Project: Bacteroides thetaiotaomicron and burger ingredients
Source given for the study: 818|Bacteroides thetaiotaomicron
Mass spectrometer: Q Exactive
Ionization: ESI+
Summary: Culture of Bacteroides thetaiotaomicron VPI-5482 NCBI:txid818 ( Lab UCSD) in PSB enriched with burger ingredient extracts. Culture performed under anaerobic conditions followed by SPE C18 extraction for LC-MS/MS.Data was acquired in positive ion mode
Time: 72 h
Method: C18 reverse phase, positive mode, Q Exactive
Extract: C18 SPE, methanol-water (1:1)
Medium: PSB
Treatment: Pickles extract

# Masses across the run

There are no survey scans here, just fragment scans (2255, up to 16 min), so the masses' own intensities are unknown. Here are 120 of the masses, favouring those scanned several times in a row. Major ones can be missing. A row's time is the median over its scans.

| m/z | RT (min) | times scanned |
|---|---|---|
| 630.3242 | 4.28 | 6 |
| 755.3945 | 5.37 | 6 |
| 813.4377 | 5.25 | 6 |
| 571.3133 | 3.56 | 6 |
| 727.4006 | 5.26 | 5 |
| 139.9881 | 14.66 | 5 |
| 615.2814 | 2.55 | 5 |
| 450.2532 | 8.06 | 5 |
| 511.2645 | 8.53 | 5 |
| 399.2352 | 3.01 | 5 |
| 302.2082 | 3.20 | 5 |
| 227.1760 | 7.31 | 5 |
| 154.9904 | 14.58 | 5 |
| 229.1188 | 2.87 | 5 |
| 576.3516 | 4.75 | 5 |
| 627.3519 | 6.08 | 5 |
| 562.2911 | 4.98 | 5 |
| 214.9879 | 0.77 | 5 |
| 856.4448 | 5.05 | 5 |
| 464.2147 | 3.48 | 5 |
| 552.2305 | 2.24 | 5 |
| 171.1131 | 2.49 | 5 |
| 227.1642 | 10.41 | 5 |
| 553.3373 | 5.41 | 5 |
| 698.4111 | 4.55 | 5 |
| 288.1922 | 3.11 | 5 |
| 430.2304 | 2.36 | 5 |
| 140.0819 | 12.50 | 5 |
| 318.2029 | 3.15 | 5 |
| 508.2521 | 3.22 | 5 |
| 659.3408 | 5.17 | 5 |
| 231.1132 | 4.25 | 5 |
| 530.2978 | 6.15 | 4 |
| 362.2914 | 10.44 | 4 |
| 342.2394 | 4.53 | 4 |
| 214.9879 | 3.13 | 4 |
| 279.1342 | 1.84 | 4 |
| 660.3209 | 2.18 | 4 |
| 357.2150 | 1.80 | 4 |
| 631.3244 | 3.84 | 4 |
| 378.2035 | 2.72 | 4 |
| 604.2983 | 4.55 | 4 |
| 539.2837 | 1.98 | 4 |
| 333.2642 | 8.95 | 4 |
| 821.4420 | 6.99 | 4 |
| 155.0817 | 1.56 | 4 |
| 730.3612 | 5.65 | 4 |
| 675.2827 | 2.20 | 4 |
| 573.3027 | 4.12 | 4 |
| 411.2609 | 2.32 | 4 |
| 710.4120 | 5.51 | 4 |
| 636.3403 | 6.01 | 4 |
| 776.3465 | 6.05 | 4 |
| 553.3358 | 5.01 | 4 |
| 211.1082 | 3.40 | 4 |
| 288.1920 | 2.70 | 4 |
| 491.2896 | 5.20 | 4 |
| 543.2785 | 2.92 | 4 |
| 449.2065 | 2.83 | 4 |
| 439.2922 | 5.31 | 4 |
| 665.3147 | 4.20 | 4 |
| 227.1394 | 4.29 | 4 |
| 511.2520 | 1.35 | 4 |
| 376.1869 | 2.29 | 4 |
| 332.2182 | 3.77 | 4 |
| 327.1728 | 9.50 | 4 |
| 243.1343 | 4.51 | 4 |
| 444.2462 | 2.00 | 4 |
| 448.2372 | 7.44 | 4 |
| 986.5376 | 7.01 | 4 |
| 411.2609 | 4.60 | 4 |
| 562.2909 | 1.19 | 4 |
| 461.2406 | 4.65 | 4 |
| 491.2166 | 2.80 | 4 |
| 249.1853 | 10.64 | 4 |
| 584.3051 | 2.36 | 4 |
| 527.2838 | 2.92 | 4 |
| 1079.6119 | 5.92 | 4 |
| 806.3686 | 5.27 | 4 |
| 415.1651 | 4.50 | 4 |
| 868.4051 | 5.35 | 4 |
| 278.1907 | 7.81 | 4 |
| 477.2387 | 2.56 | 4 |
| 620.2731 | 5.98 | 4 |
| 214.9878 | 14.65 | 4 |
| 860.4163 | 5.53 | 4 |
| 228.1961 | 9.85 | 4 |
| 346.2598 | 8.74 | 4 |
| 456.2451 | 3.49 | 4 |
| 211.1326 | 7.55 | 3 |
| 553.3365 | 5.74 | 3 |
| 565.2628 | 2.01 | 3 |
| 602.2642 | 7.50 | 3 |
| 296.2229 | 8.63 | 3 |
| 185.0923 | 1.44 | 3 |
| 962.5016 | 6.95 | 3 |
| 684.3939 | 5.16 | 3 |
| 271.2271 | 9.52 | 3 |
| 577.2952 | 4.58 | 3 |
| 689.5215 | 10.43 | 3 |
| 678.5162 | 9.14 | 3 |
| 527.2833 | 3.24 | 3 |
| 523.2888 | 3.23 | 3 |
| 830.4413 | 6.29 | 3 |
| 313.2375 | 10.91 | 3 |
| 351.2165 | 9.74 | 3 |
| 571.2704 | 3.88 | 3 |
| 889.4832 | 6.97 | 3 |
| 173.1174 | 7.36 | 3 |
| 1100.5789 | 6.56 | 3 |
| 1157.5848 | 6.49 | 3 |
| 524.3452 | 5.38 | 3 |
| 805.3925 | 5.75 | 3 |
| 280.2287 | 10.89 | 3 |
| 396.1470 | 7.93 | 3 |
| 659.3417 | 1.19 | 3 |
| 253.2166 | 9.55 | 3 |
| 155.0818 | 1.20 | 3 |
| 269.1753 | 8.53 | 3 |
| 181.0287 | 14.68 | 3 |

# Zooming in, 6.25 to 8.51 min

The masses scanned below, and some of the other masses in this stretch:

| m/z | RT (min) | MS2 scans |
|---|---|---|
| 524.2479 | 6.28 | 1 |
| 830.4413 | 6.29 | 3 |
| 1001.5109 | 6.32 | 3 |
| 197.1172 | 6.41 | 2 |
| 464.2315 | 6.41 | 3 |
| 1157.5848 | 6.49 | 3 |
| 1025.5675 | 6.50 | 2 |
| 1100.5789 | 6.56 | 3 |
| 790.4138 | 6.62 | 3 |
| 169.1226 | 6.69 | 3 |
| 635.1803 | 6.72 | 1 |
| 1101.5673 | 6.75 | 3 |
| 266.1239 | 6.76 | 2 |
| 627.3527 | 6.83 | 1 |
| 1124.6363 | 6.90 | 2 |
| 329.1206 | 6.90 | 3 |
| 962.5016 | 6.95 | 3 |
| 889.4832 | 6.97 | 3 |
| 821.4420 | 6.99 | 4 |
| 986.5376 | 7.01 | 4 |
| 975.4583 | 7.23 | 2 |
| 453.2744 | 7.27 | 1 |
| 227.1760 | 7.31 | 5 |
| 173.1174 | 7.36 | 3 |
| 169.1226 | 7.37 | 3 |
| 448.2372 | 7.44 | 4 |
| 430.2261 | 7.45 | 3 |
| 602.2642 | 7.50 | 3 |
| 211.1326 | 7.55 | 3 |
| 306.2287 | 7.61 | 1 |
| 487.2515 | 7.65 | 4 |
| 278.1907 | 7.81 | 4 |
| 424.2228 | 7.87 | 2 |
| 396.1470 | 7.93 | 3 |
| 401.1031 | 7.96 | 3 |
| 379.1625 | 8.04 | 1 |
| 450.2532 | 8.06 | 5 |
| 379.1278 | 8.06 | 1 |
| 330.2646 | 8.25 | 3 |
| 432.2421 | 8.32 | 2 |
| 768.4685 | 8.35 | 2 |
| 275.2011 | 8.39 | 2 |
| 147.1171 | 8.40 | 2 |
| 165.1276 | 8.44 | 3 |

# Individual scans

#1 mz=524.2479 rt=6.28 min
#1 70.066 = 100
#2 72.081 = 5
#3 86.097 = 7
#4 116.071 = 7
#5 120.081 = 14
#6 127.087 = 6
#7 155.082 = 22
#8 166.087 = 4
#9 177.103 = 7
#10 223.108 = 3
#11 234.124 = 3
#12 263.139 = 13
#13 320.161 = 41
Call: Low-mass fragments fit 155.082 C7H11N2O2+, 127.087 C6H11N2O+, 120.081 C8H10N+, 116.071 C5H10NO2+, 86.097 C5H12N+, 70.066 C4H8N+. No confident formula. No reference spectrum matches.

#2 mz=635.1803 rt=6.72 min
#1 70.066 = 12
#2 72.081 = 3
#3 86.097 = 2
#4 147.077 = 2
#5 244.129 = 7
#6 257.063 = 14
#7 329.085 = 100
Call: Low-mass fragments fit 70.066 C4H8N+. No confident formula. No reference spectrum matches.

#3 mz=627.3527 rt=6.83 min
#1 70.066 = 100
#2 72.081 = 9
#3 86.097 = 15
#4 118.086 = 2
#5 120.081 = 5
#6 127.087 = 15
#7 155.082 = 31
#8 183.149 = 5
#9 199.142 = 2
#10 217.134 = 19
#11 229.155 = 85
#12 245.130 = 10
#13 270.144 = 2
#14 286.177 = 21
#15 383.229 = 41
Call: [M+H]+ of C32H46N6O7; probably Isoleucine, L-prolyl-phenylalanyl-prolylglycyl-prolyl-, CCC(C)C(NC(=O)C1CCCN1C(=O)CNC(=O)C1CCCN1C(=O)C(Cc1ccccc1)NC(=O)C1CCCN1)C(=O)O or a near isomer. Class: Polypeptides.
Assigned peaks: 70.066 C4H8N+ | 72.081 C4H10N+ | 86.097 C5H12N+ | 120.081 C8H10N+ | 127.087 C6H11N2O+ | 155.082 C7H11N2O2+ | 183.149 C10H19N2O+ | 217.134 C13H17N2O+ | 229.155 C11H21N2O3+ | 286.177 C13H24N3O4+ | 383.229 C18H31N4O5+

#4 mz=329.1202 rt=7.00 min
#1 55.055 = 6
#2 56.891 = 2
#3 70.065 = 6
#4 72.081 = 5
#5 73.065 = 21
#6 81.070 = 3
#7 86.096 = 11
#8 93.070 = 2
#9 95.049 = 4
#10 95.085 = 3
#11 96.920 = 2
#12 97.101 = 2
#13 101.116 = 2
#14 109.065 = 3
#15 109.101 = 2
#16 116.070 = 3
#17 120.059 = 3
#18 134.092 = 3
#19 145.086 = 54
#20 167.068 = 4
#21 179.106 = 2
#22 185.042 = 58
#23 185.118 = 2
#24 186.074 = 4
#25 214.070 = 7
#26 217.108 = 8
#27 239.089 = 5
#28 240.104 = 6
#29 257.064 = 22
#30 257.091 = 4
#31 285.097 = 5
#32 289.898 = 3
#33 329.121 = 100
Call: Low-mass fragments fit 145.086 C7H13O3+, 109.065 C7H9O+, 95.049 C6H7O+, 86.096 C5H12N+, 73.065 C4H9O+, 72.081 C4H10N+, 70.065 C4H8N+, 55.055 C4H7+. No confident formula. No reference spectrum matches.

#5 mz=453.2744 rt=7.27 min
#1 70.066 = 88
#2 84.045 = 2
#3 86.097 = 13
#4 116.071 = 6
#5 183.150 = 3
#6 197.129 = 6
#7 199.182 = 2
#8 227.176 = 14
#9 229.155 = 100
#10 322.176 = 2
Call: Low-mass fragments fit 116.071 C5H10NO2+, 86.097 C5H12N+, 70.066 C4H8N+. Candidate ion formulas, none certain: C27H37N2O4+, score 0.15. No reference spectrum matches.

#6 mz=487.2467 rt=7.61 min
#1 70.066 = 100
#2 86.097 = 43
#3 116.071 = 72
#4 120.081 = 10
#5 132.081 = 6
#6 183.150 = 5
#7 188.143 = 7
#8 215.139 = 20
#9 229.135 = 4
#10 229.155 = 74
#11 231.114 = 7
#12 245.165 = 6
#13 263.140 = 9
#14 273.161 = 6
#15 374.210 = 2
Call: Low-mass fragments fit 132.081 C9H10N+, 120.081 C8H10N+, 116.071 C5H10NO2+, 86.097 C5H12N+, 70.066 C4H8N+. No confident formula. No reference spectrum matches.

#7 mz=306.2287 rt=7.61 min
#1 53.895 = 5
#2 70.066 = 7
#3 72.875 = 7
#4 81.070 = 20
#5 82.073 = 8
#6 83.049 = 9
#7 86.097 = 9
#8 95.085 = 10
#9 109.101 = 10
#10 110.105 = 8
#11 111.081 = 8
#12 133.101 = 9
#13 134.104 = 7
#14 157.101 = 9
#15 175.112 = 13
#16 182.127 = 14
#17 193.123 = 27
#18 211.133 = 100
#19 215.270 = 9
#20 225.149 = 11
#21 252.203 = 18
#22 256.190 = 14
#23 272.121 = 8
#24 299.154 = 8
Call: C15H32NO5+; most likely C15H28O5 as [M+NH4]+. No structure assigned. A better scan would help confirm this.
Assigned peaks: 81.070 C6H9+ | 83.049 C5H7O+ | 95.085 C7H11+ | 109.101 C8H13+ | 111.081 C7H11O+ | 133.101 C10H13+ | 157.101 C12H13+ | 175.112 C12H15O+ | 193.123 C12H17O2+ | 211.133 C12H19O3+ | 225.149 C13H21O3+

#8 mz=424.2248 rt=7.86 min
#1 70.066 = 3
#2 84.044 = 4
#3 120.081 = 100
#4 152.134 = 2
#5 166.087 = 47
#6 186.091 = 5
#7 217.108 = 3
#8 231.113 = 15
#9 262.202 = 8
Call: Low-mass fragments fit 120.081 C8H10N+. Candidate ion formulas, none certain: C19H35N3NaO4S+, score 0.15; C24H30N3O4+, score 0.10. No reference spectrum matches.

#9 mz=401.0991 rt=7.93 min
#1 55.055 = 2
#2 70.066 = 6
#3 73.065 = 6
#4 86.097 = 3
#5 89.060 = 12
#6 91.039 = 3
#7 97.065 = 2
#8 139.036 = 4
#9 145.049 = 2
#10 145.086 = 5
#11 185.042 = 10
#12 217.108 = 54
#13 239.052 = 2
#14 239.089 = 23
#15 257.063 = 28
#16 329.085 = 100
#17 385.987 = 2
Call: Low-mass fragments fit 89.060 C4H9O2+, 73.065 C4H9O+, 70.066 C4H8N+. No confident formula. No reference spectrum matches.

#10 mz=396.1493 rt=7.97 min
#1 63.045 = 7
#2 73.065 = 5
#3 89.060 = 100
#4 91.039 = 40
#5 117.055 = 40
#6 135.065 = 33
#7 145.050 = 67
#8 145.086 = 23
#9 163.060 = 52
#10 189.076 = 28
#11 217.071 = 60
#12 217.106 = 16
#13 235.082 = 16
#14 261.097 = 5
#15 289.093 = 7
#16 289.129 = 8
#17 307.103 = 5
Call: [M+NH4]+ of C15H22O11; best candidate, uncertain: CC(O)C(=O)OC(C)C(=O)OC(C)C(=O)OC(C)C(=O)OC(C)C(=O)O.
Candidates for C15H22O11 [M+NH4]+, with the chance of each: CC(O)C(=O)OC(C)C(=O)OC(C)C(=O)OC(C)C(=O)OC(C)C(=O)O 0.64 | none of these 0.36
Assigned peaks: 63.045 C2H7O2+ | 73.065 C4H9O+ | 89.060 C4H9O2+ | 91.039 C3H7O3+ | 117.055 C5H9O3+ | 135.065 C5H11O4+ | 145.050 C6H9O4+ | 145.086 C7H13O3+ | 163.060 C6H11O5+ | 189.076 C8H13O5+ | 217.071 C9H13O6+ loss of C6H13NO5 | 235.082 C9H15O7+ loss of C6H11NO4 | 261.097 C11H17O7+ loss of C4H9NO4 | 289.093 C12H17O8+ loss of C3H9NO3 | 289.129 C13H21O7+ loss of C2H5NO4 | 307.103 C12H19O9+ loss of C3H7NO2

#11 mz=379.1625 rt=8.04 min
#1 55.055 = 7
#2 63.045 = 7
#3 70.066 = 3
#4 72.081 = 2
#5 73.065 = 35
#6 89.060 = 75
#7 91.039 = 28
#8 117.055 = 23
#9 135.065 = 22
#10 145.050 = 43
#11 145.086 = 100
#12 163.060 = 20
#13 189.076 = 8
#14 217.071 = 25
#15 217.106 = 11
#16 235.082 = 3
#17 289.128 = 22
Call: Low-mass fragments fit 145.086 C7H13O3+, 145.050 C6H9O4+, 135.065 C5H11O4+, 117.055 C5H9O3+, 91.039 C3H7O3+, 89.060 C4H9O2+, 73.065 C4H9O+, 63.045 C2H7O2+, 55.055 C4H7+. Candidate ion formulas, none certain: C17H23N4O6+, score 0.12. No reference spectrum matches.

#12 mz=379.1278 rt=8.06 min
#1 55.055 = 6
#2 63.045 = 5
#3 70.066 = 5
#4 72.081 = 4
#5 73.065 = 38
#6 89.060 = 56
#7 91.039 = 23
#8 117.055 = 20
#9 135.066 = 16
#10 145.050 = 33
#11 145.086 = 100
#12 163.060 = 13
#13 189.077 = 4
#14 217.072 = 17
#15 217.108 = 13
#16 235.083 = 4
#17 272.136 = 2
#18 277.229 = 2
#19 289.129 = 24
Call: Low-mass fragments fit 163.060 C6H11O5+, 145.086 C7H13O3+, 145.050 C6H9O4+, 135.066 C5H11O4+, 117.055 C5H9O3+, 91.039 C3H7O3+, 89.060 C4H9O2+, 73.065 C4H9O+, 63.045 C2H7O2+, 55.055 C4H7+. No confident formula. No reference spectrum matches.

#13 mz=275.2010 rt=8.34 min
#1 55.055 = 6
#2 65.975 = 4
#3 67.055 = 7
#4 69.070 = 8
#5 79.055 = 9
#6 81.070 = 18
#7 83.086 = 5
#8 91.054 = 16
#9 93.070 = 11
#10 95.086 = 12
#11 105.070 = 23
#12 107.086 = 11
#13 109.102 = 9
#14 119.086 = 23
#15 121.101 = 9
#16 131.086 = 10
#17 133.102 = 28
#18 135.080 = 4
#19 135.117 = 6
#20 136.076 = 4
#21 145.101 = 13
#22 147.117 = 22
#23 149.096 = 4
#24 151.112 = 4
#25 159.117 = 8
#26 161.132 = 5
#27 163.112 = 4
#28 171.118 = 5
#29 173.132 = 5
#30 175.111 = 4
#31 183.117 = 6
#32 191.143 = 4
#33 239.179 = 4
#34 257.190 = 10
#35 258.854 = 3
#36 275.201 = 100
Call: Composition C18H27O2+; not identified further. Class: Fatty Acyls.
Assigned peaks: 55.055 C4H7+ | 67.055 C5H7+ | 69.070 C5H9+ | 79.055 C6H7+ loss of C12H20O2 | 81.070 C6H9+ loss of C12H18O2 | 83.086 C6H11+ loss of C12H16O2 | 91.054 C7H7+ loss of C11H20O2 | 93.070 C7H9+ loss of C11H18O2 | 95.086 C7H11+ loss of C11H16O2 | 105.070 C8H9+ loss of C10H18O2 | 107.086 C8H11+ loss of C10H16O2 | 109.102 C8H13+ loss of C10H14O2 | 119.086 C9H11+ loss of C9H16O2 | 121.101 C9H13+ loss of C9H14O2 | 131.086 C10H11+ loss of C8H16O2 | 133.102 C10H13+ loss of C8H14O2 | 135.080 C9H11O+ loss of C9H16O | 135.117 C10H15+ loss of C8H12O2 | 145.101 C11H13+ loss of C7H14O2 | 147.117 C11H15+ loss of C7H12O2 | 149.096 C10H13O+ loss of C8H14O | 151.112 C10H15O+ loss of C8H12O | 159.117 C12H15+ loss of C6H12O2 | 161.132 C12H17+ loss of C6H10O2 | 163.112 C11H15O+ loss of C7H12O | 171.118 C13H15+ loss of C5H12O2 | 173.132 C13H17+ loss of C5H10O2 | 175.111 C12H15O+ loss of C6H12O | 191.143 C13H19O+ loss of C5H8O | 239.179 C18H23+ loss of 2 H2O | 257.190 C18H25O+ loss of H2O | 275.201 precursor

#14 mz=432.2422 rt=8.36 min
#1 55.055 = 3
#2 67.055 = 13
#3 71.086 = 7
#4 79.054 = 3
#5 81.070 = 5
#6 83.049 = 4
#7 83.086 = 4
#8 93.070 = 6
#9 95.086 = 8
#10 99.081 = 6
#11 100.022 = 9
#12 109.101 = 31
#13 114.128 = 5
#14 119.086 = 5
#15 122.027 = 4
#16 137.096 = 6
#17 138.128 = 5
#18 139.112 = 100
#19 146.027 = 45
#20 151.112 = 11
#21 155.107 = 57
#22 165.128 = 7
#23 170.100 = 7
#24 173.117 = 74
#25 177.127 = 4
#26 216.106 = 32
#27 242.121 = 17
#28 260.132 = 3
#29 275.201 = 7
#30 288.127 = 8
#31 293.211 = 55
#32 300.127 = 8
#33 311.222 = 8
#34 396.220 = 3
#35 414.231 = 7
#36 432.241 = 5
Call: Best ion formula, uncertain: C21H38NO6S+. This ion alone may not settle the call.
Assigned peaks: 67.055 C5H7+ | 71.086 C5H11+ | 81.070 C6H9+ | 83.049 C5H7O+ | 83.086 C6H11+ | 93.070 C7H9+ | 95.086 C7H11+ | 99.081 C6H11O+ | 100.022 C4H6NS+ | 109.101 C8H13+ | 114.128 C7H16N+ | 119.086 C9H11+ | 137.096 C9H13O+ | 138.128 C9H16N+ | 139.112 C9H15O+ | 146.027 C5H8NO2S+ | 151.112 C10H15O+ | 155.107 C9H15O2+ | 165.128 C11H17O+ | 170.100 C9H16NS+ | 173.117 C9H17O3+ | 216.106 C10H18NO2S+ | 242.121 C12H20NO2S+ loss of C9H18O4 | 275.201 C18H27O2+ | 288.127 C13H22NO4S+ loss of C8H16O2 | 293.211 C18H29O3+ loss of C3H9NO3S | 300.127 C14H22NO4S+ loss of C7H16O2 | 311.222 C18H31O4+ loss of C3H7NO2S | 414.231 C21H36NO5S+ loss of H2O | 432.241 precursor

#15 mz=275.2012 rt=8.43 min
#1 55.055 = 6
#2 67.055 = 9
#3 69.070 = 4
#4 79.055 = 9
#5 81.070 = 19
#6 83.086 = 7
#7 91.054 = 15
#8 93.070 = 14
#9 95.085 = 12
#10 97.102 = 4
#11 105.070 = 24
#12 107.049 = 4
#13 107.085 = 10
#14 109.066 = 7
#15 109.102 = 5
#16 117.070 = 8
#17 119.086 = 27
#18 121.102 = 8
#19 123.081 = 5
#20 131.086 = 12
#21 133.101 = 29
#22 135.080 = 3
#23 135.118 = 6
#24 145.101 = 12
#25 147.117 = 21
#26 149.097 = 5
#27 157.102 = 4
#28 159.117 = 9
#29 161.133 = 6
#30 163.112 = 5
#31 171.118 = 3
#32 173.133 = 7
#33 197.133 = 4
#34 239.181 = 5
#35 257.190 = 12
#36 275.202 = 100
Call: Composition C18H27O2+; not identified further.
Assigned peaks: 55.055 C4H7+ | 67.055 C5H7+ | 69.070 C5H9+ | 79.055 C6H7+ loss of C12H20O2 | 81.070 C6H9+ loss of C12H18O2 | 83.086 C6H11+ loss of C12H16O2 | 91.054 C7H7+ loss of C11H20O2 | 93.070 C7H9+ loss of C11H18O2 | 95.085 C7H11+ loss of C11H16O2 | 97.102 C7H13+ loss of C11H14O2 | 105.070 C8H9+ loss of C10H18O2 | 107.049 C7H7O+ loss of C11H20O | 107.085 C8H11+ loss of C10H16O2 | 109.066 C7H9O+ loss of C11H18O | 109.102 C8H13+ loss of C10H14O2 | 117.070 C9H9+ loss of C9H18O2 | 119.086 C9H11+ loss of C9H16O2 | 121.102 C9H13+ loss of C9H14O2 | 123.081 C8H11O+ loss of C10H16O | 131.086 C10H11+ loss of C8H16O2 | 133.101 C10H13+ loss of C8H14O2 | 135.080 C9H11O+ loss of C9H16O | 135.118 C10H15+ loss of C8H12O2 | 145.101 C11H13+ loss of C7H14O2 | 147.117 C11H15+ loss of C7H12O2 | 149.097 C10H13O+ loss of C8H14O | 157.102 C12H13+ loss of C6H14O2 | 159.117 C12H15+ loss of C6H12O2 | 161.133 C12H17+ loss of C6H10O2 | 163.112 C11H15O+ loss of C7H12O | 171.118 C13H15+ loss of C5H12O2 | 173.133 C13H17+ loss of C5H10O2 | 197.133 C15H17+ | 257.190 C18H25O+ loss of H2O | 275.202 precursor

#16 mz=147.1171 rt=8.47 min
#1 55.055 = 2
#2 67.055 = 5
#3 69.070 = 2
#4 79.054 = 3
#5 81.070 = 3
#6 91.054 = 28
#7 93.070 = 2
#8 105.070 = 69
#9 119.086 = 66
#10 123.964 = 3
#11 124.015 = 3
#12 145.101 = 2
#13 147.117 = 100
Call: Composition C11H15+; not identified further.
Assigned peaks: 67.055 C5H7+ loss of C6H8 | 79.054 C6H7+ loss of C5H8 | 81.070 C6H9+ loss of C5H6 | 91.054 C7H7+ loss of C4H8 | 105.070 C8H9+ loss of C3H6 | 119.086 C9H11+ loss of C2H4 | 147.117 precursor

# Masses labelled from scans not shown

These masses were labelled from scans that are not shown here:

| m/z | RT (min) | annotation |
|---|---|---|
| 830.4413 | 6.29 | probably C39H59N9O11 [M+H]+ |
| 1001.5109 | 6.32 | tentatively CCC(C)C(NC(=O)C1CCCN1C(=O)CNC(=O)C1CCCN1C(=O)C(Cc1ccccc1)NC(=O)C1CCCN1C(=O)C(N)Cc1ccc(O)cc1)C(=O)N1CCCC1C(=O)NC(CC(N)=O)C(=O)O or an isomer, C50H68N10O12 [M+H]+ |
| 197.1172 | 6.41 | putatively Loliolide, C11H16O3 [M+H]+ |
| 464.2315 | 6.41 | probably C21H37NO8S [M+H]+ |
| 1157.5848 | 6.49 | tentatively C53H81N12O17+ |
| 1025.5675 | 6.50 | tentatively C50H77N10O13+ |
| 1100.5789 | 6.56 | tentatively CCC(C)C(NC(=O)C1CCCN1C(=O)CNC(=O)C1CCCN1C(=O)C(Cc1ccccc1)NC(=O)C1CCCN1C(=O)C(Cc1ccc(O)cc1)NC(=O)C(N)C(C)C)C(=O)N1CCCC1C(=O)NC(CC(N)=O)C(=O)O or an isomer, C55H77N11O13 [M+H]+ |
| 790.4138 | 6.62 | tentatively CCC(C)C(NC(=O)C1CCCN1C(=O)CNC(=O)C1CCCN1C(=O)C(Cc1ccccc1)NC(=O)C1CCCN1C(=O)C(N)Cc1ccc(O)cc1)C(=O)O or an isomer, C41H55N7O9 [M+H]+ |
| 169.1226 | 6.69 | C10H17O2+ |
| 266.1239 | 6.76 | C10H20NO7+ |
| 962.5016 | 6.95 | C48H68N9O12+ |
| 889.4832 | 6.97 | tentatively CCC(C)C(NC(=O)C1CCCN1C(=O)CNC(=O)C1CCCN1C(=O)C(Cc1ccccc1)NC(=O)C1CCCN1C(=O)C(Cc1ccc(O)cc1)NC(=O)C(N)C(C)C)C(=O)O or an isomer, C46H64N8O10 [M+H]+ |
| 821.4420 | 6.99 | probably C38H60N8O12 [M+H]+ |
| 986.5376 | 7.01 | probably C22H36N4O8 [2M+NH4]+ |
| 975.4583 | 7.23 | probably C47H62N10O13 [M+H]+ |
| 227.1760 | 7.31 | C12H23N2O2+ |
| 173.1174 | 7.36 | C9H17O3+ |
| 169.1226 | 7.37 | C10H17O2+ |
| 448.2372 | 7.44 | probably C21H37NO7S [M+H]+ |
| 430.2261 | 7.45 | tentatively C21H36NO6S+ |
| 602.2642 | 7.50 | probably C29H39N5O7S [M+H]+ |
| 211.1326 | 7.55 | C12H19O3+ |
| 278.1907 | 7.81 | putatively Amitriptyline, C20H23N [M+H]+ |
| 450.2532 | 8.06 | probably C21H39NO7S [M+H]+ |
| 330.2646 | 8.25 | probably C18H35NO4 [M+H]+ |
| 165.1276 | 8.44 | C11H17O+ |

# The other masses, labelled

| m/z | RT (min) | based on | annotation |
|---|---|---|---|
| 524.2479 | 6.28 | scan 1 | unassigned |
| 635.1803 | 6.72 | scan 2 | unassigned |
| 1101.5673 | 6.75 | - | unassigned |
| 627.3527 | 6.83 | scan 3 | likely Isoleucine, L-prolyl-phenylalanyl-prolylglycyl-prolyl- or an isomer, C32H46N6O7 [M+H]+ |
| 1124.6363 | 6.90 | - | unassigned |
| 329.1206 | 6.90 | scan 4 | unassigned |
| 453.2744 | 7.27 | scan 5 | unassigned |
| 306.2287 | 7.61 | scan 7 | probably C15H28O5 [M+NH4]+ |
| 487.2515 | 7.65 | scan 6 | unassigned |
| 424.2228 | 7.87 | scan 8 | unassigned |
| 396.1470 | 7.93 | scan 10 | tentatively CC(O)C(=O)OC(C)C(=O)OC(C)C(=O)OC(C)C(=O)OC(C)C(=O)O, C15H22O11 [M+NH4]+, usually a lab contaminant |
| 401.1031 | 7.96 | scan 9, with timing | probably [M+Na]+ of the molecule that gives 396.1470 (C15H22O11), usually a lab contaminant |
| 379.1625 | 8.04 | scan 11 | unassigned |
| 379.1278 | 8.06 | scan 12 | unassigned |
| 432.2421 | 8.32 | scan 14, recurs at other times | tentatively C21H38NO6S+ (perhaps background, or a peak's tail) |
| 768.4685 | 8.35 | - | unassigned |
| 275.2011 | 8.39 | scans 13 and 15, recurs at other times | C18H27O2+ (perhaps background, or a peak's tail) |
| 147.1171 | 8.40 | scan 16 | C11H15+ |

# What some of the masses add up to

- At 7.93 min, 2 masses probably come from one molecule, tentatively CC(O)C(=O)OC(C)C(=O)OC(C)C(=O)OC(C)C(=O)OC(C)C(=O)O (C15H22O11), usually a lab contaminant: 396.1470 [M+NH4]+ and 401.1031 [M+Na]+.